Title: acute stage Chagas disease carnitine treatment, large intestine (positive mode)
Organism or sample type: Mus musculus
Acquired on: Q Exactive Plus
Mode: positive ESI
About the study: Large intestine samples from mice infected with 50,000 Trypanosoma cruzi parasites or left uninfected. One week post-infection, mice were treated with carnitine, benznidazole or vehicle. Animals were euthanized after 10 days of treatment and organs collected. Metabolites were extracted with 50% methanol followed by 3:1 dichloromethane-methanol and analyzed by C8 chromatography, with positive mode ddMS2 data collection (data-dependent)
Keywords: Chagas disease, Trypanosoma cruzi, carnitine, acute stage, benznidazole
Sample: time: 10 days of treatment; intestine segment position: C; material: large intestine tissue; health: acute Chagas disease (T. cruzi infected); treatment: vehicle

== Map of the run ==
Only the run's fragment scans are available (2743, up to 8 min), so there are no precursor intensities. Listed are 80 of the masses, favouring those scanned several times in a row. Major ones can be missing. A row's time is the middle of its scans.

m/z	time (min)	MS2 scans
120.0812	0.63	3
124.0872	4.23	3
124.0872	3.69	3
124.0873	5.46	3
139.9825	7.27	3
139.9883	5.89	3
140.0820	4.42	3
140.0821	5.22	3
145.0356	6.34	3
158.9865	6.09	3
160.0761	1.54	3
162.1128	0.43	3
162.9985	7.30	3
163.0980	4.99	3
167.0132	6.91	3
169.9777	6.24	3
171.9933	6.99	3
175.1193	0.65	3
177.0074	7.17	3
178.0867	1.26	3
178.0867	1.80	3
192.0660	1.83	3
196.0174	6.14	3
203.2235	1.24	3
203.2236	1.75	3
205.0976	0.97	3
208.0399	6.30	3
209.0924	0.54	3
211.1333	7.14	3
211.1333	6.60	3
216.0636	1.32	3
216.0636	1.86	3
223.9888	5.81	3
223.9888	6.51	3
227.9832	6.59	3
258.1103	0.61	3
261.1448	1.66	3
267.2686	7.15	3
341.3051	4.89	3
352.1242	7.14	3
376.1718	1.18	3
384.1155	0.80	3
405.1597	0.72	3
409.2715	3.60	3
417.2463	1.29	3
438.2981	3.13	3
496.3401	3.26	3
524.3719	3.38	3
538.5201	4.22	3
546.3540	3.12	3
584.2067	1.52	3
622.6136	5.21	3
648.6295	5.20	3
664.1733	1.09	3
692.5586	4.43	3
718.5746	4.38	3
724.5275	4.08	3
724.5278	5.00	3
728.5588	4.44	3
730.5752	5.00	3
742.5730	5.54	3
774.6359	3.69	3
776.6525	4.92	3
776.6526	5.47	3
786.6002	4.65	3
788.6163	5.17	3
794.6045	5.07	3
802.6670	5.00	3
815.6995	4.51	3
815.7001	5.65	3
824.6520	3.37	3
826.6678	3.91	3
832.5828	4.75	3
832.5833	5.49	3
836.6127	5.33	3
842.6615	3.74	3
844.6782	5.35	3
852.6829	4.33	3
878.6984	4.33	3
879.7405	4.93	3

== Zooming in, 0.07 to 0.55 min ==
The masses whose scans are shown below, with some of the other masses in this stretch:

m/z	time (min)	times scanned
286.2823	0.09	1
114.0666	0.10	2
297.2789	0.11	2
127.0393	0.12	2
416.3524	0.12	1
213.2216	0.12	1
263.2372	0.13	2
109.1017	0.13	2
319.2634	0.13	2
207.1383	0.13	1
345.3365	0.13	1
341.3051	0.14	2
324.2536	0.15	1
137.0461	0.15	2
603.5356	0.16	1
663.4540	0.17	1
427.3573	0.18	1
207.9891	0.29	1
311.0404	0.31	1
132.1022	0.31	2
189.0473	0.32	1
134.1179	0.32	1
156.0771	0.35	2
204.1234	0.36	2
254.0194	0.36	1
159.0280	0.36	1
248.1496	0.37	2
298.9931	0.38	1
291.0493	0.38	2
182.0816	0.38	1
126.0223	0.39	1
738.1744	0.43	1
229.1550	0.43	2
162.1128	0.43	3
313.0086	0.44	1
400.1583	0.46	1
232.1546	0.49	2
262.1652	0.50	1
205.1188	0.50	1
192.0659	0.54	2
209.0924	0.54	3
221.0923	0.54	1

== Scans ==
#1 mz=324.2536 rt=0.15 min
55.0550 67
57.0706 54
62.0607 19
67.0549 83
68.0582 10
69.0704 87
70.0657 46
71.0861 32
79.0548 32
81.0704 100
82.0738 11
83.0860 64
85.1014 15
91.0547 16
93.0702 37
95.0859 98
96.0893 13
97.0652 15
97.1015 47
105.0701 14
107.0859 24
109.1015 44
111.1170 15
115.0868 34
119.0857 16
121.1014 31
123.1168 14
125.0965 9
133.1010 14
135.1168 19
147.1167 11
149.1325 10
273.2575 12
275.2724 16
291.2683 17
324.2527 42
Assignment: Ion formula C19H34NO3+; adduct and structure open. Confidence 0.95.
Annotated peaks:
  324.2527: C19H34NO3+ precursor
  149.1325: C11H17+ (loss of C8H17NO3)
  147.1167: C11H15+ (loss of C8H19NO3)
  135.1168: C10H15+ (loss of C9H19NO3)
  133.1010: C10H13+ (loss of C9H21NO3)
  125.0965: C8H13O+ (loss of C11H21NO2)
  123.1168: C9H15+
  121.1014: C9H13+
  119.0857: C9H11+
  111.1170: C8H15+
  109.1015: C8H13+
  107.0859: C8H11+
  105.0701: C8H9+
  97.1015: C7H13+
  97.0652: C6H9O+
  95.0859: C7H11+
  93.0702: C7H9+
  91.0547: C7H7+
  85.1014: C6H13+
  83.0860: C6H11+
  81.0704: C6H9+
  79.0548: C6H7+
  71.0861: C5H11+
  70.0657: C4H8N+
  69.0704: C5H9+
  67.0549: C5H7+
  62.0607: C2H8NO+
  57.0706: C4H9+
  55.0550: C4H7+

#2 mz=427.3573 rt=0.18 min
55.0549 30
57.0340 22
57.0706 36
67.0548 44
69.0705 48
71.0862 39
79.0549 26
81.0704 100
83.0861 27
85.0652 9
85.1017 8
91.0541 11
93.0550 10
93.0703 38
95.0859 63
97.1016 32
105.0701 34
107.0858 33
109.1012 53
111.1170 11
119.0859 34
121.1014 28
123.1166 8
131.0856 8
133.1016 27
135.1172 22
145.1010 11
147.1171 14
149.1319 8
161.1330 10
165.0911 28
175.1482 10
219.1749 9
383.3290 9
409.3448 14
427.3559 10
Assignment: Ion formula C29H47O2+; adduct and structure open. Confidence 1.00.
Annotated peaks:
  427.3559: C29H47O2+ precursor
  219.1749: C15H23O+
  175.1482: C13H19+
  165.0911: C10H13O2+
  161.1330: C12H17+
  149.1319: C11H17+
  147.1171: C11H15+
  145.1010: C11H13+
  135.1172: C10H15+
  133.1016: C10H13+
  131.0856: C10H11+
  123.1166: C9H15+
  121.1014: C9H13+
  119.0859: C9H11+
  111.1170: C8H15+
  109.1012: C8H13+
  107.0858: C8H11+
  105.0701: C8H9+
  97.1016: C7H13+
  95.0859: C7H11+
  93.0703: C7H9+
  91.0541: C7H7+
  85.1017: C6H13+
  85.0652: C5H9O+
  83.0861: C6H11+
  81.0704: C6H9+
  79.0549: C6H7+
  71.0862: C5H11+
  69.0705: C5H9+
  67.0548: C5H7+
  57.0706: C4H9+
  57.0340: C3H5O+
  55.0549: C4H7+

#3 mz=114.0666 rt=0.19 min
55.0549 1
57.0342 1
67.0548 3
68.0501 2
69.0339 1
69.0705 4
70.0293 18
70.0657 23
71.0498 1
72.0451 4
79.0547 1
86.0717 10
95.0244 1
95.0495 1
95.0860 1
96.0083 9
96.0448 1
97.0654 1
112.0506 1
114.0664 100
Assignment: Likely formula C4H7N3O ([M+H]+, ion C4H8N3O+).

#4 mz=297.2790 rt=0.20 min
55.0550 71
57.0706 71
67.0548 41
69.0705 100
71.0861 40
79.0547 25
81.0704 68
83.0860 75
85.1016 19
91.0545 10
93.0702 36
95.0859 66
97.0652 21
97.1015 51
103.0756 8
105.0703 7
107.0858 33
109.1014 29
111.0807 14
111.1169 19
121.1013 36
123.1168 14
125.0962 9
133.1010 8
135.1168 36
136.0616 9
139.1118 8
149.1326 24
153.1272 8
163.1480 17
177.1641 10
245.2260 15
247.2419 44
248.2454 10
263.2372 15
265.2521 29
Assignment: A weak lead: FA 18:1 methyl ester, C19H36O2, [M+H]+. Confidence 0.64.
Annotated peaks:
  265.2521: C18H33O+ (loss of CH4O)
  263.2372: C18H31O+
  247.2419: C18H31+
  245.2260: C18H29+
  163.1480: C12H19+
  153.1272: C10H17O+ (loss of C9H20O)
  149.1326: C11H17+
  139.1118: C9H15O+ (loss of C10H22O)
  135.1168: C10H15+
  133.1010: C10H13+
  125.0962: C8H13O+ (loss of C11H24O)
  123.1168: C9H15+ (loss of C10H22O2)
  121.1013: C9H13+
  111.1169: C8H15+ (loss of C11H22O2)
  111.0807: C7H11O+ (loss of C12H26O)
  109.1014: C8H13+ (loss of C11H24O2)
  107.0858: C8H11+
  105.0703: C8H9+
  103.0756: C5H11O2+ (loss of C14H26)
  97.1015: C7H13+
  97.0652: C6H9O+
  95.0859: C7H11+
  93.0702: C7H9+
  91.0545: C7H7+
  85.1016: C6H13+
  83.0860: C6H11+
  81.0704: C6H9+
  79.0547: C6H7+
  71.0861: C5H11+
  69.0705: C5H9+
  67.0548: C5H7+
  57.0706: C4H9+
  55.0550: C4H7+

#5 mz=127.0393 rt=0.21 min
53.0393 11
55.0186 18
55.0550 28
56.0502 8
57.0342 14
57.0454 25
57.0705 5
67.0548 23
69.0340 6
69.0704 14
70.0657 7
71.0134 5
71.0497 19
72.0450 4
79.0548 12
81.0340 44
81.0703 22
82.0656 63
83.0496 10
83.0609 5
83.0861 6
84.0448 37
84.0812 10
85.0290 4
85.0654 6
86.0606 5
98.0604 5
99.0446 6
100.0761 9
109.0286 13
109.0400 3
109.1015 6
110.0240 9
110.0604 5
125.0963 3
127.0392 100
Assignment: Neutral losses: H2O to 109.0286, CO2 to 83.0496, CH2O2 to 81.0340, C2H2O3 to 53.0393. Small ions: 109.0286 C6H5O2+, 99.0446 C5H7O2+, 85.0290 C4H5O2+, 83.0496 C5H7O+, 81.0340 C5H5O+, 79.0548 C6H7+, 71.0497 C4H7O+, 71.0134 C3H3O2+, 69.0340 C4H5O+, 67.0548 C5H7+, 57.0454 C2H5N2+, 57.0342 C3H5O+, 55.0550 C4H7+, 55.0186 C3H3O+, 53.0393 C4H5+.

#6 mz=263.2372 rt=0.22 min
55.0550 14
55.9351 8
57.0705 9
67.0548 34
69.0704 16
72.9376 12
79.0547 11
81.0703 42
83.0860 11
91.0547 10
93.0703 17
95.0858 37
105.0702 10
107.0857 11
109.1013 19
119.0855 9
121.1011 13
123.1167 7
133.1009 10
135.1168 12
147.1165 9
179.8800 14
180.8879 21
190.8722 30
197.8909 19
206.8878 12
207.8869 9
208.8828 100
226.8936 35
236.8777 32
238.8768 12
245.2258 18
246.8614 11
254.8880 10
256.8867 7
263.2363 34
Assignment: Ion formula C18H31O+; adduct and structure open.

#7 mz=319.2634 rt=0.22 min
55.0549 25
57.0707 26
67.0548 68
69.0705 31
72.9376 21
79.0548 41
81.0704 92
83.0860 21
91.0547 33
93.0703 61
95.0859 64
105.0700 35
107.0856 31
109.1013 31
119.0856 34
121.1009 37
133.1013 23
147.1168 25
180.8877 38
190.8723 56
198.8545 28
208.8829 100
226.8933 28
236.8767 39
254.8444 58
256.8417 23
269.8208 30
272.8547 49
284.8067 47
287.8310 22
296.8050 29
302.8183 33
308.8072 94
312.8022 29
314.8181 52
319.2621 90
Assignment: Ion formula C21H35O2+; adduct and structure open. Some main peaks are unassigned, so the spectrum may be mixed.

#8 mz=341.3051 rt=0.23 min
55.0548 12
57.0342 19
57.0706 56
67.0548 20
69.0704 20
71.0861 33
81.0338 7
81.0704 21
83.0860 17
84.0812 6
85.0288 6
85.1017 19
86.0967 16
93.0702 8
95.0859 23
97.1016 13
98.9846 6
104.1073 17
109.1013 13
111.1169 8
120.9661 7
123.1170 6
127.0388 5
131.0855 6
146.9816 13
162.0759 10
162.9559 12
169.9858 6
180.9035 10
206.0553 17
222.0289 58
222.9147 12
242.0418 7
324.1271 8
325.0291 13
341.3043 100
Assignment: Small ions: 131.0855 C10H11+, 123.1170 C9H15+, 111.1169 C8H15+, 109.1013 C8H13+, 104.1073 C5H14NO+, 97.1016 C7H13+, 95.0859 C7H11+, 93.0702 C7H9+, 86.0967 C5H12N+, 85.1017 C6H13+, 85.0288 C4H5O2+, 84.0812 C5H10N+, 83.0860 C6H11+, 81.0704 C6H9+, 81.0338 C5H5O+, 71.0861 C5H11+, 69.0704 C5H9+, 67.0548 C5H7+, 57.0706 C4H9+, 57.0342 C3H5O+, 55.0548 C4H7+. Possible markers: 104.1073 (choline), 86.0967 (leucine or isoleucine immonium).

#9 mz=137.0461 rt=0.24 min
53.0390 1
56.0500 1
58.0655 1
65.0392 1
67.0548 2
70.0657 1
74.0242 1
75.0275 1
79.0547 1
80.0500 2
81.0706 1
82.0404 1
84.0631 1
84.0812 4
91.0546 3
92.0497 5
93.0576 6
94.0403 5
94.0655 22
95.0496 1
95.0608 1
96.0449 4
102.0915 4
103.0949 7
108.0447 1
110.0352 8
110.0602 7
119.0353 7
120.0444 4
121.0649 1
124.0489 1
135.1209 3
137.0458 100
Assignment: Likely formula C5H4N4O ([M+H]+, ion C5H5N4O+).

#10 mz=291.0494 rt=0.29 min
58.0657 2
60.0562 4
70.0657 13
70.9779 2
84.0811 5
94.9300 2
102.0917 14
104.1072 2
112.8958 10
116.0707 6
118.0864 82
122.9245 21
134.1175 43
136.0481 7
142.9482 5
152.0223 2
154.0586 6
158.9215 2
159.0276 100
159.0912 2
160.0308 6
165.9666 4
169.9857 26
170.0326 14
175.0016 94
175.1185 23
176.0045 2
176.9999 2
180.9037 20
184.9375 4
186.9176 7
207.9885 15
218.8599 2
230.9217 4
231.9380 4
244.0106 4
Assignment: Small ions: 116.0707 C5H10NO2+, 70.0657 C4H8N+.

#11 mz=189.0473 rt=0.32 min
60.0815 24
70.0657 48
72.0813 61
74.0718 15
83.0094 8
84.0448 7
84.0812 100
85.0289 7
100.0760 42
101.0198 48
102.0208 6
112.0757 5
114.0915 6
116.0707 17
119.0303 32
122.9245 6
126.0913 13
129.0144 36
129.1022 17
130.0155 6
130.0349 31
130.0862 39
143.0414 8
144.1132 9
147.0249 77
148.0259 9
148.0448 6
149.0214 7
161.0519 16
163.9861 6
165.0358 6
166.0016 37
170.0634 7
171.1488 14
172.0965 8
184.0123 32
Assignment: Neutral losses: CO to 161.0519. Small ions: 116.0707 C5H10NO2+.

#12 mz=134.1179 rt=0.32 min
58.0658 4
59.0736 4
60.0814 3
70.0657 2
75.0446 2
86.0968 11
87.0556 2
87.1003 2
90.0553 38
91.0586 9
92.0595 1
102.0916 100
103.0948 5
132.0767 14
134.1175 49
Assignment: Ion formula C6H16NO2+; adduct and structure open. This scan alone may not settle the call. Confidence 0.92.
Chance of each structure for C6H16NO2 [M]+:
  0.16 COC(O)C[N+](C)(C)C (in silico)
  0.84 none of these
Annotated peaks:
  134.1175: C6H16NO2+ precursor
  102.0916: C5H12NO+ (loss of CH4O)
  90.0553: C3H8NO2+ (loss of C3H8)
  86.0968: C5H12N+ (loss of CH4O2)
  58.0658: C3H8N+ (loss of C3H8O2)

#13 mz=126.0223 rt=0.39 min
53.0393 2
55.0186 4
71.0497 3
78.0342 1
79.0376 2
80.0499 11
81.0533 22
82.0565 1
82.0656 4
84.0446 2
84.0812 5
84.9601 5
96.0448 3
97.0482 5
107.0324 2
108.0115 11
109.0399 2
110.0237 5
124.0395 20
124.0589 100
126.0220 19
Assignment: Ion formula C2H8NO3S+; adduct and structure open. Some main peaks are unassigned, so the spectrum may be mixed.

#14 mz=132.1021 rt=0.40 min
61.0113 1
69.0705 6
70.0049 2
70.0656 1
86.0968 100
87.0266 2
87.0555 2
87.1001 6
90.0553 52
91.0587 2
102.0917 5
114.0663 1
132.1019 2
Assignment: [M+H]+ of C6H13NO2; a weak lead is Leucine, CC(C)CC(N)C(=O)O or something close to it. Confidence 0.64.
Annotated peaks:
  132.1019: C6H14NO2+ precursor
  102.0917: C5H12NO+ (loss of CH2O)
  90.0553: C3H8NO2+ (loss of C3H6)
  86.0968: C5H12N+ (loss of CH2O2)
  69.0705: C5H9+ (loss of CH5NO2)

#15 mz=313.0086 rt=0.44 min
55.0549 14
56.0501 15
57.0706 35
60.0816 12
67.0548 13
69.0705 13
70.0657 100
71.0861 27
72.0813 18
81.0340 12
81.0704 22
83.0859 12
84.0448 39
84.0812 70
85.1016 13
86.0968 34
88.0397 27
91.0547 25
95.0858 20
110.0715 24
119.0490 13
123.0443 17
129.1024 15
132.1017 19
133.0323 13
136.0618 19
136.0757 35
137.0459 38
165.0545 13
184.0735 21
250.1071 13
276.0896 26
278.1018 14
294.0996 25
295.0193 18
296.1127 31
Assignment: Small ions: 110.0715 C5H8N3+, 95.0858 C7H11+, 91.0547 C7H7+, 88.0397 C3H6NO2+, 86.0968 C5H12N+, 85.1016 C6H13+, 84.0812 C5H10N+, 84.0448 C4H6NO+, 83.0859 C6H11+, 81.0704 C6H9+, 81.0340 C5H5O+, 72.0813 C4H10N+, 71.0861 C5H11+, 70.0657 C4H8N+, 69.0705 C5H9+, 67.0548 C5H7+, 60.0816 C3H10N+, 57.0706 C4H9+, 56.0501 C3H6N+, 55.0549 C4H7+. Possible markers: 110.0715 (histidine immonium), 91.0547 (benzyl or tropylium), 84.0812 (lysine or pipecolate immonium).

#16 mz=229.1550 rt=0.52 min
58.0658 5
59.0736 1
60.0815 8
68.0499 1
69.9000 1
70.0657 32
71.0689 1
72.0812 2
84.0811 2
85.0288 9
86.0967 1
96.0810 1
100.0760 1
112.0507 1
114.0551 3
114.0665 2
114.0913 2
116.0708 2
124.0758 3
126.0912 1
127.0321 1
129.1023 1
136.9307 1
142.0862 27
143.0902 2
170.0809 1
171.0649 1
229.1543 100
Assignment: [M]+ of C11H21N2O3; best candidate, uncertain: Tmap, CC(C(=O)N1CCCC1C(=O)[O-])[N+](C)(C)C. Confidence 0.68.
Chance of each structure for C11H20N2O3 [M]+:
  0.68 Tmap, CC(C(=O)N1CCCC1C(=O)[O-])[N+](C)(C)C
  0.32 none of these
Annotated peaks:
  229.1543: C11H21N2O3+ precursor
  142.0862: C7H12NO2+ (loss of C4H9NO)
  124.0758: C7H10NO+ (loss of C4H11NO2)
  116.0708: C5H10NO2+ (loss of C6H11NO)
  114.0913: C6H12NO+ (loss of C5H9NO2)
  114.0551: C5H8NO2+ (loss of C6H13NO)
  86.0967: C5H12N+ (loss of C6H9NO3)
  85.0288: C4H5O2+ (loss of C7H16N2O)
  84.0811: C5H10N+ (loss of C6H11NO3)
  72.0812: C4H10N+ (loss of C7H11NO3)
  70.0657: C4H8N+ (loss of C7H13NO3)
  60.0815: C3H10N+ (loss of C8H11NO3)
  58.0658: C3H8N+ (loss of C8H13NO3)

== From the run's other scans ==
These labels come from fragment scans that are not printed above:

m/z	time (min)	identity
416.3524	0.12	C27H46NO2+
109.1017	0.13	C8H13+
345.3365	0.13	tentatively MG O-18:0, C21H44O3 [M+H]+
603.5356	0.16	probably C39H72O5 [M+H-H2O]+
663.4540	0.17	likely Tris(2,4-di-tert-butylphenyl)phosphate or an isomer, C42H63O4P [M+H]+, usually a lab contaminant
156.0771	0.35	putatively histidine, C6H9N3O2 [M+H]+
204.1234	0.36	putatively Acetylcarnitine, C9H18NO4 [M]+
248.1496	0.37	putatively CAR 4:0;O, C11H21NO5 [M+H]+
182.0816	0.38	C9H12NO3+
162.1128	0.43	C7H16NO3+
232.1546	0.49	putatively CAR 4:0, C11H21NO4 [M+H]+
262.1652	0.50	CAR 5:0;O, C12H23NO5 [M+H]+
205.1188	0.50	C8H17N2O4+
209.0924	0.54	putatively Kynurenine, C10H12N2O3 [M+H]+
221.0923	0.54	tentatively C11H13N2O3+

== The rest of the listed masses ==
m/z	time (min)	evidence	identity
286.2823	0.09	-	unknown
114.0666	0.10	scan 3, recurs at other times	probably C4H7N3O [M+H]+ (perhaps background, or a peak's tail)
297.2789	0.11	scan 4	tentatively FA 18:1 methyl ester, C19H36O2 [M+H]+
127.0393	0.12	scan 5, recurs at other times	unknown (perhaps background, or a peak's tail)
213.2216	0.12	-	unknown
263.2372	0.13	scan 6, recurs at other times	probably C18H31O+ (perhaps background, or a peak's tail)
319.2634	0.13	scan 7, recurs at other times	probably C21H35O2+ (the spectrum may be mixed) (perhaps background, or a peak's tail)
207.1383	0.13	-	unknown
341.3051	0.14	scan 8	unknown
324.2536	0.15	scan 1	C19H34NO3+
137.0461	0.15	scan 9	probably C5H4N4O [M+H]+
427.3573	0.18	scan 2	C29H47O2+
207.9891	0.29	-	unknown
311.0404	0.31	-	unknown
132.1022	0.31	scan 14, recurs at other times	tentatively Leucine or an isomer, C6H13NO2 [M+H]+ (perhaps background, or a peak's tail)
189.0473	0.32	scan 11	unknown
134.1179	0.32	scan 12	probably C6H16NO2+
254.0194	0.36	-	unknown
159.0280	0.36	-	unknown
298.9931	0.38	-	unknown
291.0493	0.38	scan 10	unknown
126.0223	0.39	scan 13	probably C2H8NO3S+ (the spectrum may be mixed)
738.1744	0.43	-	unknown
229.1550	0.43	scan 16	tentatively Tmap, C11H21N2O3 [M]+
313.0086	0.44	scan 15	unknown
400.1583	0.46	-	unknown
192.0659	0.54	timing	probably [M+H-NH3]+ of the molecule that gives 209.0924 (putatively Kynurenine)

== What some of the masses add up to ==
- At 0.54 min, 2 masses probably come from one molecule, putatively Kynurenine (C10H12N2O3): 209.0924 [M+H]+ and 192.0659 [M+H-NH3]+.